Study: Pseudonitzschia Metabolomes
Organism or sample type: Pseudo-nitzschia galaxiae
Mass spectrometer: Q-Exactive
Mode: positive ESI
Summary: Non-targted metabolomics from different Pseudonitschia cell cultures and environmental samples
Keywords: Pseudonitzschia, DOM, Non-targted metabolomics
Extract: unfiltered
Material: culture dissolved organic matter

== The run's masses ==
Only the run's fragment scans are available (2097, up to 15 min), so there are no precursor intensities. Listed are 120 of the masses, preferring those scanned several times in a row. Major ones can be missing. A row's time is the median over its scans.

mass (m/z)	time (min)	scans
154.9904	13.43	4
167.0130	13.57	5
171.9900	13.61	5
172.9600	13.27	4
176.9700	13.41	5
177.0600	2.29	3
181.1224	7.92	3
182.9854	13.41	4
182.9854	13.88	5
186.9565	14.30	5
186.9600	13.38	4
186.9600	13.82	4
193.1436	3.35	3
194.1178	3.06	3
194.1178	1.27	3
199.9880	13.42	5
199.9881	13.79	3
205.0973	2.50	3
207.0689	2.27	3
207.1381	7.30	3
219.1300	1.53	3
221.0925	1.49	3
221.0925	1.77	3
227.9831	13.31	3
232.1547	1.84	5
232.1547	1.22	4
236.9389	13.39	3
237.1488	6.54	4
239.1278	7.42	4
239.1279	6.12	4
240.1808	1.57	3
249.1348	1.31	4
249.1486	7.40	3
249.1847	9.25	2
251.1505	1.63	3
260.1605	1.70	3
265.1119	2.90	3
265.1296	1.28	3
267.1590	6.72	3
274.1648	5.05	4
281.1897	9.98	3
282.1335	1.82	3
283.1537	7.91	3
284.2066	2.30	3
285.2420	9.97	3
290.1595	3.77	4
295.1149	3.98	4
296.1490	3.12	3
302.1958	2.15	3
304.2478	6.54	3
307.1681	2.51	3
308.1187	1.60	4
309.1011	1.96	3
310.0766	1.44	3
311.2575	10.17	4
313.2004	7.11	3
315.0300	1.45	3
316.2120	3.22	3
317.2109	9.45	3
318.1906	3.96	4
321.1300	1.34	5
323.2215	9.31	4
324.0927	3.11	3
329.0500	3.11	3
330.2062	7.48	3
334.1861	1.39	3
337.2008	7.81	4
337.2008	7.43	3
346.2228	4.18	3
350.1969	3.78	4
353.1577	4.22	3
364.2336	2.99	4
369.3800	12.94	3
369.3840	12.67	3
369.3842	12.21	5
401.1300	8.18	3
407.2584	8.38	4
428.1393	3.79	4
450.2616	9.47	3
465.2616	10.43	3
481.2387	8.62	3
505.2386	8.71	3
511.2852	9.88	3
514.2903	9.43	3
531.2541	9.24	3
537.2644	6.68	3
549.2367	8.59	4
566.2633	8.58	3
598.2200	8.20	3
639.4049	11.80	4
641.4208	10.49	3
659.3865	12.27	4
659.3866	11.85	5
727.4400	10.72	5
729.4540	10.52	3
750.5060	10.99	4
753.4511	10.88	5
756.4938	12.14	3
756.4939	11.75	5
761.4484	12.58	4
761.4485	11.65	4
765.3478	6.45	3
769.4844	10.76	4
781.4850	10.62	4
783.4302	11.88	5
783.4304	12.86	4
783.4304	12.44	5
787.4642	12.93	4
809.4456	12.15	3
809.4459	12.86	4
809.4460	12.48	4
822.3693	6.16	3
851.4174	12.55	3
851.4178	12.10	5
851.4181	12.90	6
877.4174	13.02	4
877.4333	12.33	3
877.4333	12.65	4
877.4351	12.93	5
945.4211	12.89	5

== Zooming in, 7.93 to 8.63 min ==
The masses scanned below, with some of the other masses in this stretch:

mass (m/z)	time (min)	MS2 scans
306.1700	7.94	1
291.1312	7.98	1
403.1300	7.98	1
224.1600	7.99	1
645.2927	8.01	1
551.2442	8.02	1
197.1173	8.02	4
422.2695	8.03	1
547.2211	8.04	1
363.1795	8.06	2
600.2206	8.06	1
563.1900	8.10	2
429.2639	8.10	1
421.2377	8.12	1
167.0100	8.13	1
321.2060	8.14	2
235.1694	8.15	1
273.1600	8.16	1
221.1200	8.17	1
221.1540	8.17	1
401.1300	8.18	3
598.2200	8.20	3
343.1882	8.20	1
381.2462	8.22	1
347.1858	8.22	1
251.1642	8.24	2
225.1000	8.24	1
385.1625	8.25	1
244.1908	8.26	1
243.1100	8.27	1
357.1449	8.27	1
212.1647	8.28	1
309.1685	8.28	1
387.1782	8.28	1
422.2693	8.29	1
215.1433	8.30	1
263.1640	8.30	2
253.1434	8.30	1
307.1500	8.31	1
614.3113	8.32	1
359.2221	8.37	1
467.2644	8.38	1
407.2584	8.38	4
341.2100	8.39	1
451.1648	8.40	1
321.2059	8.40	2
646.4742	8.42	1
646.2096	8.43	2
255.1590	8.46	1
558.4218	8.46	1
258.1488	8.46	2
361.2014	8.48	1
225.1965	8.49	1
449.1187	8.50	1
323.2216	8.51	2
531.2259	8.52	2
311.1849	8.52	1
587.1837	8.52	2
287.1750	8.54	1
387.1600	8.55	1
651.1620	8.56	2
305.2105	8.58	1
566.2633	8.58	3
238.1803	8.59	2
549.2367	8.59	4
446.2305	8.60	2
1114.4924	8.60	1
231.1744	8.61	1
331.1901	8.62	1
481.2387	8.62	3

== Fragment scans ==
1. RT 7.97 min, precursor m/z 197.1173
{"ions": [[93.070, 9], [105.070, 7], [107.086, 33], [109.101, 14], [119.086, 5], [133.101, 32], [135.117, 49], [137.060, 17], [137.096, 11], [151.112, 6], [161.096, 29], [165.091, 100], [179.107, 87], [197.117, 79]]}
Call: Assigned product ions: 179.107 C11H15O2+, 165.091 C10H13O2+. Ion formula C11H17O3+; adduct and structure open. Likely class: Benzofurans.

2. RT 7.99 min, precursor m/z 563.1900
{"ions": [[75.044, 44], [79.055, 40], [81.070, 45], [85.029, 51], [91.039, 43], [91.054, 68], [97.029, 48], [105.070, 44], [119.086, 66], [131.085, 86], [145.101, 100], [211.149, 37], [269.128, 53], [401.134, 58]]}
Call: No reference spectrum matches. No formula scored well. Small ions: 145.101 C11H13+, 131.085 C10H11+, 119.086 C9H11+, 91.054 C7H7+, 85.029 C4H5O2+. Commonly read as 91.054 (benzyl or tropylium), though other structures fit.

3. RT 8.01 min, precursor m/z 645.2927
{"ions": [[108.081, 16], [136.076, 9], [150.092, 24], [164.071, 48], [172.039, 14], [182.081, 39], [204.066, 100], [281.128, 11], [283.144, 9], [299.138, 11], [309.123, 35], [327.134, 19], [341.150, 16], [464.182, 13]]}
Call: C35H41N4O8+; most likely C35H40N4O8 as [M+H]+. No structure assigned. Likely class: Tetrapyrroles and derivatives.
Candidates for C35H40N4O8 [M+H]+, with the chance of each: 0.13 CCc1c(Cc2[nH]c3c(c2C)C(=O)C(C(=O)OC)C3c2[nH]c(CC3NC(=O)C(C4CO4)=C3C)c(C)c2CCC(=O)O)[nH]c(C=O)c1C (in silico); 0.09 C=CC1=C(C)C(Cc2[nH]c(C3c4[nH]c(Cc5[nH]c(C=O)c(C)c5CCO)c(C)c4C(=O)C3C(=O)OC)c(CCC(=O)O)c2C)NC1=O; 0.78 not listed

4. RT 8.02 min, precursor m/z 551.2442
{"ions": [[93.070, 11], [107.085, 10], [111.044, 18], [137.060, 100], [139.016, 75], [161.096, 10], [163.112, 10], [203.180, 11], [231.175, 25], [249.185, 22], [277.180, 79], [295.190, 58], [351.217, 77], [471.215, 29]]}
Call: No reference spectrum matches. No formula scored well. Small ions: 163.112 C11H15O+, 137.060 C8H9O2+, 111.044 C6H7O2+, 107.085 C8H11+, 93.070 C7H9+.

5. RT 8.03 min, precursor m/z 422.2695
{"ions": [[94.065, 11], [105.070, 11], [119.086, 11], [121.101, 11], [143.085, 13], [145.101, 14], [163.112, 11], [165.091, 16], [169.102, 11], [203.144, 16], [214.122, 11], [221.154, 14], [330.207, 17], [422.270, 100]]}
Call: Level 4: C27H36NO3+.

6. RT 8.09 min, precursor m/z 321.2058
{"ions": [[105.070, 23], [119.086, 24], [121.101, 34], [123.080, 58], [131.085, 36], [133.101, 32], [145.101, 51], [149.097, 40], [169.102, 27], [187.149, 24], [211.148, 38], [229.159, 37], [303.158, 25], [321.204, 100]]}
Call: Ion formula C19H29O4+; adduct and structure open.

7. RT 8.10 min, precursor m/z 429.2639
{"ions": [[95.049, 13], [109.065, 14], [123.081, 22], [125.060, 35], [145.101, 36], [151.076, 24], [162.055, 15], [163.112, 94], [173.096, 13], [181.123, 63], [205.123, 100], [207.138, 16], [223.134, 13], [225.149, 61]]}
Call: Tentative composition C26H37O5+.

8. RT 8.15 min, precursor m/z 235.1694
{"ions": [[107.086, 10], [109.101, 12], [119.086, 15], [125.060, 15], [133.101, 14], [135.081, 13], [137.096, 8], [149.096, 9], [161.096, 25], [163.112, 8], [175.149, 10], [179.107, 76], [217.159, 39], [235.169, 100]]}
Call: C15H23O2+; most likely C15H22O2 as [M+H]+. No structure assigned.

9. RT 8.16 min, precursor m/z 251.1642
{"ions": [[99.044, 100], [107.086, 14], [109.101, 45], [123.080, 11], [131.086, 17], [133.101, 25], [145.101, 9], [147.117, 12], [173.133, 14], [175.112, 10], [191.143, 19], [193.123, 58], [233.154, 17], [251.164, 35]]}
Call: Ion formula C15H23O3+; adduct and structure open.

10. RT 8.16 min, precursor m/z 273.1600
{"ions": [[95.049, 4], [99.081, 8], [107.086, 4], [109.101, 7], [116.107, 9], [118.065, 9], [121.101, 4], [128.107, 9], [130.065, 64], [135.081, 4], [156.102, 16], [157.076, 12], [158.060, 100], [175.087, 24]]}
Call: C16H21N2O2+; most likely C16H20N2O2 as [M+H]+. No structure assigned. Likely class: Indoles and derivatives.
Candidates for C16H20N2O2 [M+H]+, with the chance of each: 0.31 N-[2-(1H-indol-3-yl)-2-oxoethyl]hexanamide, CCCCCC(=O)NCC(=O)c1c[nH]c2ccccc12; 0.69 not listed

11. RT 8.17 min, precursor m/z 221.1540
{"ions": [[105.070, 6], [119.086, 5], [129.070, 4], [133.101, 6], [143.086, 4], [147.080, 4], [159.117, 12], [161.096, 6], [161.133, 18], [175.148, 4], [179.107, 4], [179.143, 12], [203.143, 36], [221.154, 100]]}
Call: Fragments: 203.143 C14H19O+, 179.143 C12H19O+, 161.133 C12H17+, 161.096 C11H13O+, 159.117 C12H15+, 105.070 C8H9+. Ion formula C14H21O2+; adduct and structure open.

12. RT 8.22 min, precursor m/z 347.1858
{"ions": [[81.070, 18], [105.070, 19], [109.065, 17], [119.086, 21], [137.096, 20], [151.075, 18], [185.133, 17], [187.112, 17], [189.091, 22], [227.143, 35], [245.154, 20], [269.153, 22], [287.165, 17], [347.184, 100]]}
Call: Ion formula C20H27O5+; adduct and structure open.

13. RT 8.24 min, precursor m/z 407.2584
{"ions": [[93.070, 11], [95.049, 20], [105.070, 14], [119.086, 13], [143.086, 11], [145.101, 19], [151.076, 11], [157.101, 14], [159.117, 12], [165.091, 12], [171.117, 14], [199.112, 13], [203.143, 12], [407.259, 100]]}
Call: Tentative composition C27H35O3+.

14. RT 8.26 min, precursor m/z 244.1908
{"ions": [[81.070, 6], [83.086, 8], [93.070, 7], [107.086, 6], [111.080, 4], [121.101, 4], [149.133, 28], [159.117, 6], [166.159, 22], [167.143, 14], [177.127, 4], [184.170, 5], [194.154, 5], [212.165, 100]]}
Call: C13H26NO3+; most likely C13H25NO3 as [M+H]+. No structure assigned. Likely class: Fatty Acyls.

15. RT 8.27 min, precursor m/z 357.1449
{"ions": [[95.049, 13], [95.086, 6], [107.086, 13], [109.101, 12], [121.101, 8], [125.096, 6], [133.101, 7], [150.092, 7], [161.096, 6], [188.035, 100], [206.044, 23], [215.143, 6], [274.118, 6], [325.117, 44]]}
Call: Tentative composition C19H21N2O5+. A better scan would help confirm this.
Candidates, with the chance of each: 0.04 COC(Cc1ccccc1)OC(=O)C(C#N)=Cc1ccc(O)c(O)c1 as [M+NH4]+; 0.03 CN1C(=O)c2ccc(C(=O)N3CCC(C(=O)O)C4CCCC43)cc2C1=O as [M+H]+; 0.03 CN1C(=O)c2ccc(C(=O)N3C(C(=O)O)CC4CCCCC43)cc2C1=O as [M+H]+; 0.90 not listed

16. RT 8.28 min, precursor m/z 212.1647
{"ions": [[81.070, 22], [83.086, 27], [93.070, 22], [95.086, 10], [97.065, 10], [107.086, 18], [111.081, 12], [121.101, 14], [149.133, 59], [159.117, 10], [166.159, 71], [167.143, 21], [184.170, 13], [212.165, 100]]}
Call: Assigned ions: 167.143 C11H19O+, 166.159 C11H20N+, 149.133 C11H17+, 93.070 C7H9+, 83.086 C6H11+, 81.070 C6H9+. Ion formula C12H22NO2+; adduct and structure open.

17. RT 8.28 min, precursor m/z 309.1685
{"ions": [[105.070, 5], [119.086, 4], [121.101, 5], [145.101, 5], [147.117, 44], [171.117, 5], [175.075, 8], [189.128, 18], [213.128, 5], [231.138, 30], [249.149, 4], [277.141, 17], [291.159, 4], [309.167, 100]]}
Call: Assigned product ions: 231.138 C15H19O2+, 189.128 C13H17O+, 147.117 C11H15+. Tentative composition C15H26NaO5+.

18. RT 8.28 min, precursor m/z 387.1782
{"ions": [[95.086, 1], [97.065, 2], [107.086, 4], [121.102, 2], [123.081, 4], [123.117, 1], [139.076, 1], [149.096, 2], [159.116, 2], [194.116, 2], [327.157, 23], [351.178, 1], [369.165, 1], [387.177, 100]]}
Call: Fragment formulas: 327.157 C18H24NaO4+, 123.081 C8H11O+, 121.102 C9H13+, 107.086 C8H11+. C20H28NaO6+; most likely C20H28O6 as [M+Na]+. No structure assigned.

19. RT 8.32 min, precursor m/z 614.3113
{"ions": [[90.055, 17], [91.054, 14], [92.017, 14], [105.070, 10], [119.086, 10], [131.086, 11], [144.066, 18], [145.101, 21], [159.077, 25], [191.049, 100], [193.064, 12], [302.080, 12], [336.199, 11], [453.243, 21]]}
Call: Tentative composition C29H48N3O9S+.

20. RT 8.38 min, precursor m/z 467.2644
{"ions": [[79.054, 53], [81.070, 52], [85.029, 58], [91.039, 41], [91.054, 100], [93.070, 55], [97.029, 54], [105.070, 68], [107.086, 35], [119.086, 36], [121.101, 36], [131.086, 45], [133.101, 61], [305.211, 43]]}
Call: Peaks explained: 133.101 C10H13+, 105.070 C8H9+, 91.054 C7H7+. Probably MGMG 16:4, C25H40O9, as [M+H-H2O]+.

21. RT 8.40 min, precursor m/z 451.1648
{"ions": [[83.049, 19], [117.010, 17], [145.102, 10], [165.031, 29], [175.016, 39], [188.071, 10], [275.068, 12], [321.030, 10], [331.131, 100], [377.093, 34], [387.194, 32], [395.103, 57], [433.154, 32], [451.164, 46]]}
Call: Peaks explained: 433.154 C19H31O7P2+, 395.103 C15H25O8P2+, 377.093 C15H23O7P2+, 175.016 C6H8O4P+. Tentative composition C19H33O8P2+.

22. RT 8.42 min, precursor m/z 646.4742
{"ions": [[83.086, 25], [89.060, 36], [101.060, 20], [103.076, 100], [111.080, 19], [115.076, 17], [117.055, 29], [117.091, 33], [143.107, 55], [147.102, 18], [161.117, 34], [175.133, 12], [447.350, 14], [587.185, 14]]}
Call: C31H68NO12+; most likely C31H64O12 as [M+NH4]+. No structure assigned.

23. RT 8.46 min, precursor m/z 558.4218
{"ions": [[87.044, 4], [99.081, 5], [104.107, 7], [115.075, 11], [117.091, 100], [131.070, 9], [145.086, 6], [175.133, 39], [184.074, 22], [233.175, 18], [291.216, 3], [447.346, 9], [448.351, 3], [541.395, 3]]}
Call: Fragment formulas: 233.175 C12H25O4+, 175.133 C9H19O3+, 117.091 C6H13O2+, 115.075 C6H11O2+. Tentatively PPG (9), CC(O)COC(C)COC(C)COC(C)COC(C)COC(C)COC(C)COC(C)COC(C)CO (C27H56O10, [M+NH4]+). Likely class: Organooxygen compounds.
Candidates for C27H56O10 [M+NH4]+, with the chance of each: 0.65 PPG (9), CC(O)COC(C)COC(C)COC(C)COC(C)COC(C)COC(C)COC(C)COC(C)CO; 0.35 not listed

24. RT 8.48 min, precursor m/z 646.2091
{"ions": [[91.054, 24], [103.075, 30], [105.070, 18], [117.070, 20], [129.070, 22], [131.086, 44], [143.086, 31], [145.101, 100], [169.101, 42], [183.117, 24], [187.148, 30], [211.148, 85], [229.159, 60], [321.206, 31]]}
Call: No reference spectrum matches. Tentative formulas, best first: C26H36N3O16+ 0.31. Small ions: 169.101 C13H13+, 145.101 C11H13+, 143.086 C11H11+, 131.086 C10H11+, 103.075 C5H11O2+.

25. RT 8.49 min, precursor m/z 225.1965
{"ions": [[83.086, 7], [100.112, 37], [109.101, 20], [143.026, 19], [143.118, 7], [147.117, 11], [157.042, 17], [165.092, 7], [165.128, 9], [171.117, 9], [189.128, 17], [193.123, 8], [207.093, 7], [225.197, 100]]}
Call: Tentatively Dicyclohexylurea, O=C(NC1CCCCC1)NC1CCCCC1 (C13H24N2O, [M+H]+). A better scan would help confirm this.
Candidates for C13H24N2O [M+H]+, with the chance of each: 0.66 Dicyclohexylurea, O=C(NC1CCCCC1)NC1CCCCC1; 0.34 not listed

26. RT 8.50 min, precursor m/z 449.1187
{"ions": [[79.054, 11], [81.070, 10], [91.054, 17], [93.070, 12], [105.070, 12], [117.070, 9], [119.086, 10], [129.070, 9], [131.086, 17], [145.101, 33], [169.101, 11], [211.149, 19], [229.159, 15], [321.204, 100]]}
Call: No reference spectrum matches. No formula scored well. Small ions: 145.101 C11H13+, 131.086 C10H11+, 105.070 C8H9+, 93.070 C7H9+, 91.054 C7H7+. Commonly read as 91.054 (benzyl or tropylium), though other structures fit.

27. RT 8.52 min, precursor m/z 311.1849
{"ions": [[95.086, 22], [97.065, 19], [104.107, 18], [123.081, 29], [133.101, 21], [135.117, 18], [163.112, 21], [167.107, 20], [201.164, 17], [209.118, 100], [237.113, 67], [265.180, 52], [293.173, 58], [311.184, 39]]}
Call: C17H27O5+; most likely C17H26O5 as [M+H]+. No structure assigned.

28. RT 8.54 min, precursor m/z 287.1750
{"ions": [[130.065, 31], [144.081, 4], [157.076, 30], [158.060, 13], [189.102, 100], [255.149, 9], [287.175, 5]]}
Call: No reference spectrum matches. Tentative formulas, best first: C17H23N2O2+ 0.77. If right, neutral C17H22N2O2, [M+H]+. If C17H23N2O2+: assigned product ions: 189.102 C11H13N2O+, 157.076 C10H9N2+, 130.065 C9H8N+.

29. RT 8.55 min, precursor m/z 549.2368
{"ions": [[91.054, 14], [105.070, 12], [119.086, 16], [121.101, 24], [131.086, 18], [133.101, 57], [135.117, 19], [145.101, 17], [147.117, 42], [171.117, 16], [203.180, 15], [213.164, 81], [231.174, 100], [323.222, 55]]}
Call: Assigned ions: 323.222 C19H31O4+, 231.174 C16H23O+, 213.164 C16H21+, 133.101 C10H13+. A weak lead: SQMG 16:4, C25H40O11S, [M+H]+.

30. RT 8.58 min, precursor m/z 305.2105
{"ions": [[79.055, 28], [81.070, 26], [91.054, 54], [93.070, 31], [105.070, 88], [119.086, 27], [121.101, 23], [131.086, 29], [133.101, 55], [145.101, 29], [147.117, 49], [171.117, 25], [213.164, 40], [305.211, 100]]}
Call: A weak lead: MG 16:4, C19H30O4, [M+H-H2O]+.

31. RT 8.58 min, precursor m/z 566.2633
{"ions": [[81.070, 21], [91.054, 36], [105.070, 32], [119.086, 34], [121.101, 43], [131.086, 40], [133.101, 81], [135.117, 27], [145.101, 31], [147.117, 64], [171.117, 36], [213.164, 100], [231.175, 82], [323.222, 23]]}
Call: Elutes with scan 29, and together they fit one molecule, C25H40O11S, as [M+H]+ there and [M+NH4]+ here. Fragments: 231.175 C16H23O+, 213.164 C16H21+, 147.117 C11H15+, 133.101 C10H13+, 131.086 C10H11+, 121.101 C9H13+. A weak lead: SQMG 16:4, C25H40O11S, [M+NH4]+.

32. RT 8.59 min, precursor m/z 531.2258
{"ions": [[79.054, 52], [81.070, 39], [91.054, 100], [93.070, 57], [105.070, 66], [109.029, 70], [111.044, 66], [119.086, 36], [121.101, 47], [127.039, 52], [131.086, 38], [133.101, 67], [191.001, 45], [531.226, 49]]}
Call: Appears at about the same time as scan 29, and together they fit one molecule, C25H40O11S, as [M+H]+ there and [M+H-H2O]+ here. So this ion is probably C25H39O10S+.

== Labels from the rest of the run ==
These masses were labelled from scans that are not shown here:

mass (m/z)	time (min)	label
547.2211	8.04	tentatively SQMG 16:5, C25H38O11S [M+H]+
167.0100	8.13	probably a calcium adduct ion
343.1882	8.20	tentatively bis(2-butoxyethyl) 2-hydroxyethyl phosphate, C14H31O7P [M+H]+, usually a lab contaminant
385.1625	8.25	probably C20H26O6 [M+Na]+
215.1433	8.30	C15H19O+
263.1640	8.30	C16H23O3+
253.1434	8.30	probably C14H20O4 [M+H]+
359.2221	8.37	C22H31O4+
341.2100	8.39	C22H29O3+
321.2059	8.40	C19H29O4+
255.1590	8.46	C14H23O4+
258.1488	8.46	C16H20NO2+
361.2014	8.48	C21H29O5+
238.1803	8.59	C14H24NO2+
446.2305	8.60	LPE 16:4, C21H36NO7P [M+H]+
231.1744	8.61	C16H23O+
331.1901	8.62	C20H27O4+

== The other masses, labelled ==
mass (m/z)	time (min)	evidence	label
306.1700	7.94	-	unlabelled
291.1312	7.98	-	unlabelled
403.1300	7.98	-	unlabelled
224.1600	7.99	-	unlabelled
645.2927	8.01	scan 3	probably C35H40N4O8 [M+H]+
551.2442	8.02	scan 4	unlabelled
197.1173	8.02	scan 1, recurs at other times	C11H17O3+ (perhaps background, or a peak's tail)
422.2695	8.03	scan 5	C27H36NO3+
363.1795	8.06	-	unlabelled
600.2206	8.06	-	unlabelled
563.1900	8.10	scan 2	unlabelled
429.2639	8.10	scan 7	tentatively C26H37O5+
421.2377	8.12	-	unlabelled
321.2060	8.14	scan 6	C19H29O4+
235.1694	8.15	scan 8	probably C15H22O2 [M+H]+
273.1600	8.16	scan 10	probably C16H20N2O2 [M+H]+
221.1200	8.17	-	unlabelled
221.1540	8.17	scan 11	C14H21O2+
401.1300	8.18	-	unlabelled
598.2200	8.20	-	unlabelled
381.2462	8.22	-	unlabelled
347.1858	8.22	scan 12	C20H27O5+
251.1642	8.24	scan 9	C15H23O3+
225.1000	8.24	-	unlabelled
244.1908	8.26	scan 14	probably C13H25NO3 [M+H]+
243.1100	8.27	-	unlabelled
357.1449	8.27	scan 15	tentatively C19H21N2O5+
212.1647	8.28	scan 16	C12H22NO2+
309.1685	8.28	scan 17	tentatively C15H26NaO5+
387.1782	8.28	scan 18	probably C20H28O6 [M+Na]+
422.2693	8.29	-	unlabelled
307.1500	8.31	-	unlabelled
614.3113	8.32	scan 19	tentatively C29H48N3O9S+
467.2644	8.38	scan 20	likely MGMG 16:4, C25H40O9 [M+H-H2O]+
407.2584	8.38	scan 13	tentatively C27H35O3+
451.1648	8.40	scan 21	tentatively C19H33O8P2+
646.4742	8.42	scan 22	probably C31H64O12 [M+NH4]+
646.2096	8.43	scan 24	unlabelled
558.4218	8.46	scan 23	tentatively PPG (9), C27H56O10 [M+NH4]+, usually a lab contaminant
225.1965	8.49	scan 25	tentatively Dicyclohexylurea, C13H24N2O [M+H]+, usually a lab contaminant
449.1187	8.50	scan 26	unlabelled
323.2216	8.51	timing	probably [M+H]+ of the molecule that gives 305.2105 (tentatively MG 16:4)
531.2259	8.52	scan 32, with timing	probably [M+H-H2O]+ of the molecule that gives 549.2367 (tentatively SQMG 16:4)
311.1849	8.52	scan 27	probably C17H26O5 [M+H]+
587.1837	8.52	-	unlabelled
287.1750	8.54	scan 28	unlabelled
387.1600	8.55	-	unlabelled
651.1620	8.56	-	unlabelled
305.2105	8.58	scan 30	tentatively MG 16:4, C19H30O4 [M+H-H2O]+
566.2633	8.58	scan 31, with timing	probably [M+NH4]+ of the molecule that gives 549.2367 (tentatively SQMG 16:4)
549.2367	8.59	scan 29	tentatively SQMG 16:4, C25H40O11S [M+H]+
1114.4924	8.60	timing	probably [2M+NH4]+ of the molecule that gives 549.2367 (tentatively SQMG 16:4)
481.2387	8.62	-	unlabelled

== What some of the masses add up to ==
- At 8.58 min, 2 masses probably come from one molecule, tentatively MG 16:4 (C19H30O4): 305.2105 [M+H-H2O]+ and 323.2216 [M+H]+.
- At 8.59 min, 4 masses probably come from one molecule, tentatively SQMG 16:4 (C25H40O11S): 549.2367 [M+H]+, 566.2633 [M+NH4]+, 531.2259 [M+H-H2O]+ and 1114.4924 [2M+NH4]+.